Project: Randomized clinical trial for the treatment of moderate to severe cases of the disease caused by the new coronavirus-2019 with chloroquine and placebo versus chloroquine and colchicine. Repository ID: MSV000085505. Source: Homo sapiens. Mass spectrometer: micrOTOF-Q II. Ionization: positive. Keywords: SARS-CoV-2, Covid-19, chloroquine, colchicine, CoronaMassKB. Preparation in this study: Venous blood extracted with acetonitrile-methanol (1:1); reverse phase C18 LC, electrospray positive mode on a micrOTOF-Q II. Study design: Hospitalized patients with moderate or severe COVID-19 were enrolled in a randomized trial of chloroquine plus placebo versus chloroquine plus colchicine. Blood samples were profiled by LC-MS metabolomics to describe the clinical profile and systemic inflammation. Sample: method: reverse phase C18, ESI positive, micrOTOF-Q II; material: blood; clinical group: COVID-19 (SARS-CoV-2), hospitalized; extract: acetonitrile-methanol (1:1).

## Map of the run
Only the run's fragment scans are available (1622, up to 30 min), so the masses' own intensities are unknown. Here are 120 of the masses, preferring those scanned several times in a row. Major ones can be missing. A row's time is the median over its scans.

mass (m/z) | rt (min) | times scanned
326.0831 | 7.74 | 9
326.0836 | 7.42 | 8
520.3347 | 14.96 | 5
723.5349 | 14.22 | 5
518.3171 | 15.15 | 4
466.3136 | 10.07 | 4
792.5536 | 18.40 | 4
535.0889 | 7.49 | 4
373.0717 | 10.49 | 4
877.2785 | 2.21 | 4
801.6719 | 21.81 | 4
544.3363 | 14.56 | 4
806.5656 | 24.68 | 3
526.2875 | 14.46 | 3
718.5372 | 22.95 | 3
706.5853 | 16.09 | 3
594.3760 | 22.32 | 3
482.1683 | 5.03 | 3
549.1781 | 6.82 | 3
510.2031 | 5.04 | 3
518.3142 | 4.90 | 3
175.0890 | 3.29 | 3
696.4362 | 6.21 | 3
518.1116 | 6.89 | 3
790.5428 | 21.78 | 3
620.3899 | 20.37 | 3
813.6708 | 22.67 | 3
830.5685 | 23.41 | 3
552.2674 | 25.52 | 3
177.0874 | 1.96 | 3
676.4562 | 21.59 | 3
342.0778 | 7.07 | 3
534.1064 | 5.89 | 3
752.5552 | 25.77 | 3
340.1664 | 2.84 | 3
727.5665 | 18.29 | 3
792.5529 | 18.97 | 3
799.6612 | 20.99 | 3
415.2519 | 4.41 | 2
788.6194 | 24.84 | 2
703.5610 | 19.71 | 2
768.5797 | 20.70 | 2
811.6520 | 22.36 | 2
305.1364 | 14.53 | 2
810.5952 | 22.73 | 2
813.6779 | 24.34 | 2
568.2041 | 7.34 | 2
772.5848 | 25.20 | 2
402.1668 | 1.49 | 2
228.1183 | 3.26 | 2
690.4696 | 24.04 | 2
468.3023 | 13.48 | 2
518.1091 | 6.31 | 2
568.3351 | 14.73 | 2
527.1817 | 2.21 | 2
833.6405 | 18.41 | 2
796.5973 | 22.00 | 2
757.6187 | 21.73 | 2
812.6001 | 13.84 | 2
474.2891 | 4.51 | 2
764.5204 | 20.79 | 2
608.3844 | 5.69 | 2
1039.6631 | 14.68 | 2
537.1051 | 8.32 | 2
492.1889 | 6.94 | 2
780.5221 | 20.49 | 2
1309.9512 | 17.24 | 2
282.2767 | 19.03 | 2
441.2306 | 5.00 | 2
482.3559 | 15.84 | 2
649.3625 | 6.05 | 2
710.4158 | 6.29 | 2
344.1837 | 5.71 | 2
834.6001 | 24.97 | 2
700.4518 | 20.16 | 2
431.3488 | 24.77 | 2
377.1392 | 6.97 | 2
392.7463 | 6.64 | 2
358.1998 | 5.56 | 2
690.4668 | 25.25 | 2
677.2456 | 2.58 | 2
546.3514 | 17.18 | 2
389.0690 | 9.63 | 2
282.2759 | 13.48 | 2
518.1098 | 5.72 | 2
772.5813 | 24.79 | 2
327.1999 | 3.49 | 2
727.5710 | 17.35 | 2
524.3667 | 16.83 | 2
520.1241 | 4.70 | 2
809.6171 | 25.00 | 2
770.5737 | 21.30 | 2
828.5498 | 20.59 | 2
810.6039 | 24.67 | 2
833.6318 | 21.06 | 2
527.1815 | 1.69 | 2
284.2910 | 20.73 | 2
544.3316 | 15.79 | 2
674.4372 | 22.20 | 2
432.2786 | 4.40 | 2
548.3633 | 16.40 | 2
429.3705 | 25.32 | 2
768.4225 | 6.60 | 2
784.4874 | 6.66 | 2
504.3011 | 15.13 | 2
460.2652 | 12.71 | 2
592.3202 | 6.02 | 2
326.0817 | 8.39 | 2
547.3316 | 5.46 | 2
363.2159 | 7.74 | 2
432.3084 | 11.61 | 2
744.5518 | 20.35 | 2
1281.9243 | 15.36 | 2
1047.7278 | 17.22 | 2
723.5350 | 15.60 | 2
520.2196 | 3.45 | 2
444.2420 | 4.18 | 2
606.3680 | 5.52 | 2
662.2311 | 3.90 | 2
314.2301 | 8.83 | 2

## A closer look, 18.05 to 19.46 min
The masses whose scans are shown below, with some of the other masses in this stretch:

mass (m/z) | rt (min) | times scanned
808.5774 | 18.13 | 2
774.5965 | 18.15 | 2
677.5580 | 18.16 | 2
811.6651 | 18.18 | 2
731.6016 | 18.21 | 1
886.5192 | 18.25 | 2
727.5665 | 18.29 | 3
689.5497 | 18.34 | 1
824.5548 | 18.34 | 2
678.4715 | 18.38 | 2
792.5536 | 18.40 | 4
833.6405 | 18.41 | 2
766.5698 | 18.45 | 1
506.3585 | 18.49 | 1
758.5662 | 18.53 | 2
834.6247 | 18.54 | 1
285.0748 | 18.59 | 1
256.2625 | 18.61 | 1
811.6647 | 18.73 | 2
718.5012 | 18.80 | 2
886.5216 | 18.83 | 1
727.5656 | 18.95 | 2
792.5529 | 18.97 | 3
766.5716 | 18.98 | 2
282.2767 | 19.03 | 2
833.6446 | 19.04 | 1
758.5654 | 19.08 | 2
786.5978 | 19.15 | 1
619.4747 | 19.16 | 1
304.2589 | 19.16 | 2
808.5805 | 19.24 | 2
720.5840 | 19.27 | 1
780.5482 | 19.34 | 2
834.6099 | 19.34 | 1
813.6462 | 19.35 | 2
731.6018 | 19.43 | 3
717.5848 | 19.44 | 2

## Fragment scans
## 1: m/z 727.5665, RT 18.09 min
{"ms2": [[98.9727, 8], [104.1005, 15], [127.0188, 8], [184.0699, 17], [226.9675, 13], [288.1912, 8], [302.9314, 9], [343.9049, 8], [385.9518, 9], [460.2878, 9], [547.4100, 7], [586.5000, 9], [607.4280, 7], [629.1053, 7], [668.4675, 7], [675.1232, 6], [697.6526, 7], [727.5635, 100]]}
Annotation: Ion formula probably C39H81N2NaO6P+. This ion alone may not settle the call.

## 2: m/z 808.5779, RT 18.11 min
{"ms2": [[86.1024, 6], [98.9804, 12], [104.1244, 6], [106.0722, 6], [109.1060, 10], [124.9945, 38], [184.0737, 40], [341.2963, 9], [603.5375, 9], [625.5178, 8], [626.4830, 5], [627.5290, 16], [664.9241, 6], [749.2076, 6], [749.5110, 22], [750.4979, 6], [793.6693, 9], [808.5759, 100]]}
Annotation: Peaks explained: 750.4979 C42H73NO8P+, 749.5110 C43H74O8P+, 603.5375 C39H71O4+. Ion C46H83NO8P+, likely [M+H]+ of C46H82NO8P; structure open.

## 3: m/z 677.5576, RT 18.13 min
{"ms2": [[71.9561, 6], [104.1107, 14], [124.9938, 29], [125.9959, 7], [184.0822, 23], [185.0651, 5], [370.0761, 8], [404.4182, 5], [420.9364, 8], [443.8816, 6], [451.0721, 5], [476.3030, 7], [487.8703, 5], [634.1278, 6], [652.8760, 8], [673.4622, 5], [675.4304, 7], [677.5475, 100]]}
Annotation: Ion formula probably C37H78N2O6P+. A better scan would help confirm this.

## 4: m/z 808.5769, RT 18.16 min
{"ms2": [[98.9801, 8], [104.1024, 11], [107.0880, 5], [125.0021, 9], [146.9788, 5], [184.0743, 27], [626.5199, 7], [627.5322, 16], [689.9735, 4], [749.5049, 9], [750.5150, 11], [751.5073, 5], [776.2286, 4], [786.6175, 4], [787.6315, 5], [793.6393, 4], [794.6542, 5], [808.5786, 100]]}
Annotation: Fragment formulas: 749.5049 C43H74O8P+, 627.5322 C41H71O4+, 626.5199 C37H73NO4P+. Ion formula probably C46H83NO8P+.

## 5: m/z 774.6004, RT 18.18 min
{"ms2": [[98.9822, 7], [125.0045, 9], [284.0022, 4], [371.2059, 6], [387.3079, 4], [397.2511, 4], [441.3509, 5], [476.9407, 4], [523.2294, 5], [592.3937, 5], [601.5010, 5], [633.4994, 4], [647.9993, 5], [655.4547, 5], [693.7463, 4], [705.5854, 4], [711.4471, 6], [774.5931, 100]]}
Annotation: Assigned product ions: 592.3937 C30H59NO8P+, 98.9822 H4O4P+. Ion formula probably C43H85NO8P+.

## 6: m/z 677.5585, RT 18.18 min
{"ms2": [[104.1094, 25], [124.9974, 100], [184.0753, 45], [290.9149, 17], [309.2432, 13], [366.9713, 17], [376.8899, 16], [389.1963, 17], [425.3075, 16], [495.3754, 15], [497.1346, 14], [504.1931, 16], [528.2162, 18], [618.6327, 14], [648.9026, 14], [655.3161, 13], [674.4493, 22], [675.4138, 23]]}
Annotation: Assigned ions: 184.0753 C12H10NO+, 124.9974 C4HN2O3+. Probably SM 32:0;O2, C37H77N2O6P, as [M+H]+.

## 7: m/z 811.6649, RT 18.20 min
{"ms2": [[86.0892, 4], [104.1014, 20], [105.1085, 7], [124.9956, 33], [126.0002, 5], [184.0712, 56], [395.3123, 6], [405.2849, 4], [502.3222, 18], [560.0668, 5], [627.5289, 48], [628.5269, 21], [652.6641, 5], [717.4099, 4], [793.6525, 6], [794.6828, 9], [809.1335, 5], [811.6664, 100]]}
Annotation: Fragments: 793.6525 C47H90N2O5P+, 184.0712 C5H15NO4P+. [M+H]+ of SM 42:3;O2, C47H91N2O6P (rule-based lipid annotation).

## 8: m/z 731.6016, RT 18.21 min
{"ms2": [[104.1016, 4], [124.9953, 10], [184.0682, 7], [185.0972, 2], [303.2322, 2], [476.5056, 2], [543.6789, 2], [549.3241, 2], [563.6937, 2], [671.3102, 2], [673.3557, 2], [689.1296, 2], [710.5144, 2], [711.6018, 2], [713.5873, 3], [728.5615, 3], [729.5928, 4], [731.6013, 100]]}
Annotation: Fragments: 713.5873 C41H82N2O5P+, 303.2322 C20H31O2+, 185.0972 C13H13O+. Ion formula probably C41H84N2O6P+.

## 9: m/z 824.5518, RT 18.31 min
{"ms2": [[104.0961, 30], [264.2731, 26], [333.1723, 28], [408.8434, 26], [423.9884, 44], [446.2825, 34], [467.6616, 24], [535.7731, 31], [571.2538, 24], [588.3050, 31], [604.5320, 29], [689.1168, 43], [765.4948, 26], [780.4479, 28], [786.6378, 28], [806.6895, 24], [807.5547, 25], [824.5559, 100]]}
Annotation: Ion formula probably C44H84KNO8P+. This ion alone may not settle the call.

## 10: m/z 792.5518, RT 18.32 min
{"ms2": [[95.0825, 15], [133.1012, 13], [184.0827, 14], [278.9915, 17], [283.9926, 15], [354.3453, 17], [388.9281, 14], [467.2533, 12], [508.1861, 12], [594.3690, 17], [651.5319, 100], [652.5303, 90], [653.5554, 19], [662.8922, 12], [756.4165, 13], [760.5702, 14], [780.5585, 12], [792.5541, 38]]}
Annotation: Assigned product ions: 467.2533 C25H40O6P+, 283.9926 C10H7NO7P+, 133.1012 C10H13+. phosphatidylethanolamine; PE 40:6; C45H78NO8P; [M+H]+.

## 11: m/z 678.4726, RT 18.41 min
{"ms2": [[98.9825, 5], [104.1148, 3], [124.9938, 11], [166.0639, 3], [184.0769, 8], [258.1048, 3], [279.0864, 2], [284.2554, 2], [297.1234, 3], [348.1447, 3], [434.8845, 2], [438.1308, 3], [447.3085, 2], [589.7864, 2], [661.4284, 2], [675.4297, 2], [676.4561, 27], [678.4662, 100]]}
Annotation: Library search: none. Candidate ion formulas, none certain: C42H64NO6+ 0.11.

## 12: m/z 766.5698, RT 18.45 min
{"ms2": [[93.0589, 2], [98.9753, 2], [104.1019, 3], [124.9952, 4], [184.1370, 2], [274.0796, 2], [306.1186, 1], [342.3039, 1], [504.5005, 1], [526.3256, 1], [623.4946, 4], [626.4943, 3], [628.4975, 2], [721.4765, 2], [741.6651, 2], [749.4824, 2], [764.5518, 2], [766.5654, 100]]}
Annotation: Ion formula probably C44H81NO7P+. A better scan would help confirm this.

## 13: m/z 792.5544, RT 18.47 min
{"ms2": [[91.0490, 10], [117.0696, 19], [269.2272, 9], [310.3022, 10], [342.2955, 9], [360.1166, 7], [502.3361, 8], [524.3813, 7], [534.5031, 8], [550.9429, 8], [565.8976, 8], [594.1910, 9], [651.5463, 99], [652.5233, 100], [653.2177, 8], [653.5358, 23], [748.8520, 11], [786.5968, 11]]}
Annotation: Ion formula probably C45H79NO8P+. A better scan would help confirm this.

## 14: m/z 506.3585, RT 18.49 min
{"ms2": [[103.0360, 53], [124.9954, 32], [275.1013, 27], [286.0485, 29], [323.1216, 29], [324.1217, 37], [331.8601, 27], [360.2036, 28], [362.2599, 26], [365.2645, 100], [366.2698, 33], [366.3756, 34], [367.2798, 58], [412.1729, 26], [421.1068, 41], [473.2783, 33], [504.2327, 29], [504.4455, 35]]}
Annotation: Fragments: 366.3756 C24H48NO+, 275.1013 C12H20O5P+. Ion formula probably C26H53NO6P+. Some main peaks are unassigned, so the spectrum may be mixed.

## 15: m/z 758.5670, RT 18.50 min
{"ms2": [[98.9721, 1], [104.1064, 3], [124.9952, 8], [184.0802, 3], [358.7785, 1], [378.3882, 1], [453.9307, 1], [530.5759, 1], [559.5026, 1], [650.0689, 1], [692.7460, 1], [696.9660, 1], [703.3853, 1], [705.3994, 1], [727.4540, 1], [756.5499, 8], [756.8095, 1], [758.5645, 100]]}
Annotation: Ion formula probably C42H81NO8P+.

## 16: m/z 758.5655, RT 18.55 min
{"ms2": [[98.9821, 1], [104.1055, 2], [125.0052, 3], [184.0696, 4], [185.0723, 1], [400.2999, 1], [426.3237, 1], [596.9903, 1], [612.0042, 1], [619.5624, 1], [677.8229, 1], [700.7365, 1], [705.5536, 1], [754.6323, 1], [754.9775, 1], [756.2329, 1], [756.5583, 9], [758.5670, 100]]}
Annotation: Fragments: 619.5624 C40H75O4+, 104.1055 C5H14NO+. The ion is C42H81NO8P+.

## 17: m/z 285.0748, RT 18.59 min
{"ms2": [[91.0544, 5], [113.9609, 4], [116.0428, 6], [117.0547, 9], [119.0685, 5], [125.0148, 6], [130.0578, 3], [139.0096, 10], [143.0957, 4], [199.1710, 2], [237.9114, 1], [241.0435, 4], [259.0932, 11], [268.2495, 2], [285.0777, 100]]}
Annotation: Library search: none. No confident formula. Small ions: 119.0685 C5H11O3+, 91.0544 C7H7+.

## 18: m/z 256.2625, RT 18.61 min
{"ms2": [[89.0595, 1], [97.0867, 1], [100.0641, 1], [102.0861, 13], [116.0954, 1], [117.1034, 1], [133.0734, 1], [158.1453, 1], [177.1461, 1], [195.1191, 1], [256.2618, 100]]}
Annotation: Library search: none. No confident formula.

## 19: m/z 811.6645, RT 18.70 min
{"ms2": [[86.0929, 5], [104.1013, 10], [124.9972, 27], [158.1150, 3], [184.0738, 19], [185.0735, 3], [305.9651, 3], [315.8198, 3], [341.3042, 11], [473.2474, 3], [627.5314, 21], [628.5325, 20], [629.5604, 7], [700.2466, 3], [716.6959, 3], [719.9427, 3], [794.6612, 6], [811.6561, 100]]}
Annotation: Fragment formulas: 716.6959 C47H90NO3+, 124.9972 C4HN2O3+. Level 3: SM 42:3;O2 | C47H91N2O6P | [M+H]+.

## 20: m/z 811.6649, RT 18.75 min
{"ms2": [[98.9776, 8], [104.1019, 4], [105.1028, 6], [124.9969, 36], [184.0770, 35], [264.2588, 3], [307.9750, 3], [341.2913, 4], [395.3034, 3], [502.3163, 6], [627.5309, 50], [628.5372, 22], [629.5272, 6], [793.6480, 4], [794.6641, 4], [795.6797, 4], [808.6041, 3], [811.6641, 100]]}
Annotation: Fragment formulas: 629.5272 C37H74O5P+, 124.9969 C4HN2O3+. Ion formula probably C47H92N2O6P+. Class: Sphingolipids.

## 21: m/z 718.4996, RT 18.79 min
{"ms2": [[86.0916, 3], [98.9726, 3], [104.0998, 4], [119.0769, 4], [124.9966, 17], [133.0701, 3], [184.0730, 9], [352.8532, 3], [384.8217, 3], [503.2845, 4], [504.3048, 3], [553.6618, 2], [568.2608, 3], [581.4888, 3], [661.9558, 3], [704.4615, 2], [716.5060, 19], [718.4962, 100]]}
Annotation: Assigned product ions: 581.4888 C32H70O6P+, 504.3048 C25H47NO7P+, 184.0730 C5H15NO4P+. Ion formula probably C38H73NO9P+.

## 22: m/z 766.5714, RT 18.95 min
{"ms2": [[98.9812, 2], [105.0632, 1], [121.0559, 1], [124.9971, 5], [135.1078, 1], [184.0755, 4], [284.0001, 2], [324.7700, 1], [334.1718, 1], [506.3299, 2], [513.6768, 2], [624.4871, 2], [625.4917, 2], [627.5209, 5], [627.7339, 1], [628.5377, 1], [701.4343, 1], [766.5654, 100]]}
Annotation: Assigned ions: 628.5377 C37H75NO4P+, 625.4917 C37H70O5P+, 184.0755 C12H10NO+. Ion formula probably C44H81NO7P+.

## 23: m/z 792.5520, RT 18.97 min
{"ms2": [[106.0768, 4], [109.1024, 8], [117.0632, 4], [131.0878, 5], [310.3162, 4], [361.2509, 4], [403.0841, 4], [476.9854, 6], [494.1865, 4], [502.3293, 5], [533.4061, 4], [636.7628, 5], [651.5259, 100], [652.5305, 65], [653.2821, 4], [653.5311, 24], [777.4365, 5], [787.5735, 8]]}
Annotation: Assigned product ions: 502.3293 C26H49NO6P+, 109.1024 C8H13+. Level 3: PE 40:6 | C45H78NO8P | [M+H]+.

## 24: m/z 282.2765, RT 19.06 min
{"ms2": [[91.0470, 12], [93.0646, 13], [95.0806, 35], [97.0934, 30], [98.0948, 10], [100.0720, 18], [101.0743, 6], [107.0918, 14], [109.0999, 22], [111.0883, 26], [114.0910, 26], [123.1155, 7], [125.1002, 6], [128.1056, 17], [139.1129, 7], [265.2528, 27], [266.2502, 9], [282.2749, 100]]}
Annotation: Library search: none. No confident formula.

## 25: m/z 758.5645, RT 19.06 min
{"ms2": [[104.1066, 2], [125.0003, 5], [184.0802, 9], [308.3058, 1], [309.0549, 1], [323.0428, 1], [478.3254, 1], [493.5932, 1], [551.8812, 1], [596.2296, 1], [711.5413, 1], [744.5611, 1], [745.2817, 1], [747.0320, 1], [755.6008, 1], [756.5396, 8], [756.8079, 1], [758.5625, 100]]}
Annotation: Fragment formulas: 478.3254 C24H49NO6P+, 125.0003 C2H6O4P+, 104.1066 C5H14NO+. Ion formula probably C42H81NO8P+.

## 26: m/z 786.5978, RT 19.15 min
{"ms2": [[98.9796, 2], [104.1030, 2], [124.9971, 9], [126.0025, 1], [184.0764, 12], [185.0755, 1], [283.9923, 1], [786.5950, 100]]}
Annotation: The ion is C44H85NO8P+.

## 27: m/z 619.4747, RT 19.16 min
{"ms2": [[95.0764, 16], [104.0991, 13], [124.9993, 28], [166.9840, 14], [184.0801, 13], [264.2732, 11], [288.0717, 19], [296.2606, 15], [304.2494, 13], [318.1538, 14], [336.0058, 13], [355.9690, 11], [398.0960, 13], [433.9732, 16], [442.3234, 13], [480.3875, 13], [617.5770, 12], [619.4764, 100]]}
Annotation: Ion formula probably C33H68N2O6P+. A better scan would help confirm this.

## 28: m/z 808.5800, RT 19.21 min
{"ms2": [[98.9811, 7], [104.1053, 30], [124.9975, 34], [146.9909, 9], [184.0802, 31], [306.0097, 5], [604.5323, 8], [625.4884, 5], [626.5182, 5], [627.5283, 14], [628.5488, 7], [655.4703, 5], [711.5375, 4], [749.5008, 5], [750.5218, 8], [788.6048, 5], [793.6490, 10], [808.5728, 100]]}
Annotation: Peaks explained: 749.5008 C41H75NaO8P+, 626.5182 C35H74NNaO4P+, 104.1053 C5H14NO+. Ion formula probably C44H84NNaO8P+.

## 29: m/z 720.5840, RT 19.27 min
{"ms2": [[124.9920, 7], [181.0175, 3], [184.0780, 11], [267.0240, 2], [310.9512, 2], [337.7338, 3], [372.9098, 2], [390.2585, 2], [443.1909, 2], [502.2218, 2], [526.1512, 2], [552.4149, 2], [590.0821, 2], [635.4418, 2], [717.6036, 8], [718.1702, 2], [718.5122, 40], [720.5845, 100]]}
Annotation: Ion formula probably C40H83NO7P+.

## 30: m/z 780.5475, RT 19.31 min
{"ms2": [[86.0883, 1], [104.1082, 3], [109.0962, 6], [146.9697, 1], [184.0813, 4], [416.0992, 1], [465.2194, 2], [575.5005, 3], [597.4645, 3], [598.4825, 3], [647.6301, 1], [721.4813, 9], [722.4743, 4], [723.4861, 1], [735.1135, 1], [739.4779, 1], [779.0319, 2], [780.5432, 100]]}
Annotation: Assigned ions: 722.4743 C38H70NNaO8P+, 721.4813 C39H71NaO8P+, 104.1082 C5H14NO+. Probably PC O-34:3;O, C42H80NO8P, as [M+Na]+.

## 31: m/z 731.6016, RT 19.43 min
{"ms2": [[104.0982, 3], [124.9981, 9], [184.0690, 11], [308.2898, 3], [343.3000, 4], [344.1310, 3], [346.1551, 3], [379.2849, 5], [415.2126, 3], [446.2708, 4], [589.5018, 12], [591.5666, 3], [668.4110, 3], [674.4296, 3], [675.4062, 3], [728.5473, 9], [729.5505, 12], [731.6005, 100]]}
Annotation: Ion formula probably C41H84N2O6P+. A better scan would help confirm this.

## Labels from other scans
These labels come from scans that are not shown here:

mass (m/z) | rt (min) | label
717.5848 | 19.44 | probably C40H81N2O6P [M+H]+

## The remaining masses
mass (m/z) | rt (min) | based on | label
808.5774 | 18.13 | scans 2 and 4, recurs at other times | probably C46H82NO8P [M+H]+ (perhaps background, or a peak's tail)
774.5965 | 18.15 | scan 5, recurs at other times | tentatively C43H85NO8P+ (perhaps background, or a peak's tail)
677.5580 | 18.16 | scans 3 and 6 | likely SM 32:0;O2, C37H77N2O6P [M+H]+
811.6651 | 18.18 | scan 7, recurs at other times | SM 42:3;O2, C47H91N2O6P [M+H]+ (perhaps background, or a peak's tail)
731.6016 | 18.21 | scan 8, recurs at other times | tentatively C41H84N2O6P+ (perhaps background, or a peak's tail)
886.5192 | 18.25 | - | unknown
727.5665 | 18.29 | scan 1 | tentatively C39H81N2NaO6P+
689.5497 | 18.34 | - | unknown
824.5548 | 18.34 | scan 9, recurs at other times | tentatively C44H84KNO8P+ (perhaps background, or a peak's tail)
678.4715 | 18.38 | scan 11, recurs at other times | unknown (perhaps background, or a peak's tail)
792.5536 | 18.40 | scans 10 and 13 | PE 40:6, C45H78NO8P [M+H]+
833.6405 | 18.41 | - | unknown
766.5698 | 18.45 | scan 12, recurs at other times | tentatively C44H81NO7P+ (perhaps background, or a peak's tail)
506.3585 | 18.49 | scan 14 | tentatively C26H53NO6P+ (the spectrum may be mixed)
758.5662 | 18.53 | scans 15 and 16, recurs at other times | tentatively C42H81NO8P+ (perhaps background, or a peak's tail)
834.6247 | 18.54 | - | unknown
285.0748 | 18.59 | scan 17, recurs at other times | unknown (perhaps background, or a peak's tail)
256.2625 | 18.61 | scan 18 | unknown
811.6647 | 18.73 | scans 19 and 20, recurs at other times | SM 42:3;O2, C47H91N2O6P [M+H]+ (perhaps background, or a peak's tail)
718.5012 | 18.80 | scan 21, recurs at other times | tentatively C38H73NO9P+ (perhaps background, or a peak's tail)
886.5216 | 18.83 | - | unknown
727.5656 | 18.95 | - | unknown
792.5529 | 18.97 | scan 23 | PE 40:6, C45H78NO8P [M+H]+
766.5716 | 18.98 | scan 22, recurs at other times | tentatively C44H81NO7P+ (perhaps background, or a peak's tail)
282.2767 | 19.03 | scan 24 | unknown
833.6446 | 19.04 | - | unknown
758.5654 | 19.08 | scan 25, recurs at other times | tentatively C42H81NO8P+ (perhaps background, or a peak's tail)
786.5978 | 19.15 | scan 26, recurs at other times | probably C44H85NO8P+ (perhaps background, or a peak's tail)
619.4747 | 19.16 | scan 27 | tentatively C33H68N2O6P+
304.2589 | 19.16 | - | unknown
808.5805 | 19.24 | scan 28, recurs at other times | tentatively C44H84NNaO8P+ (perhaps background, or a peak's tail)
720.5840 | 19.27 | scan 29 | tentatively C40H83NO7P+
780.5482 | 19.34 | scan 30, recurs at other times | likely PC O-34:3;O, C42H80NO8P [M+Na]+ (perhaps background, or a peak's tail)
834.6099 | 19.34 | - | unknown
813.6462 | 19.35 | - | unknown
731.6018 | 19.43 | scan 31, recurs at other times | tentatively C41H84N2O6P+ (perhaps background, or a peak's tail)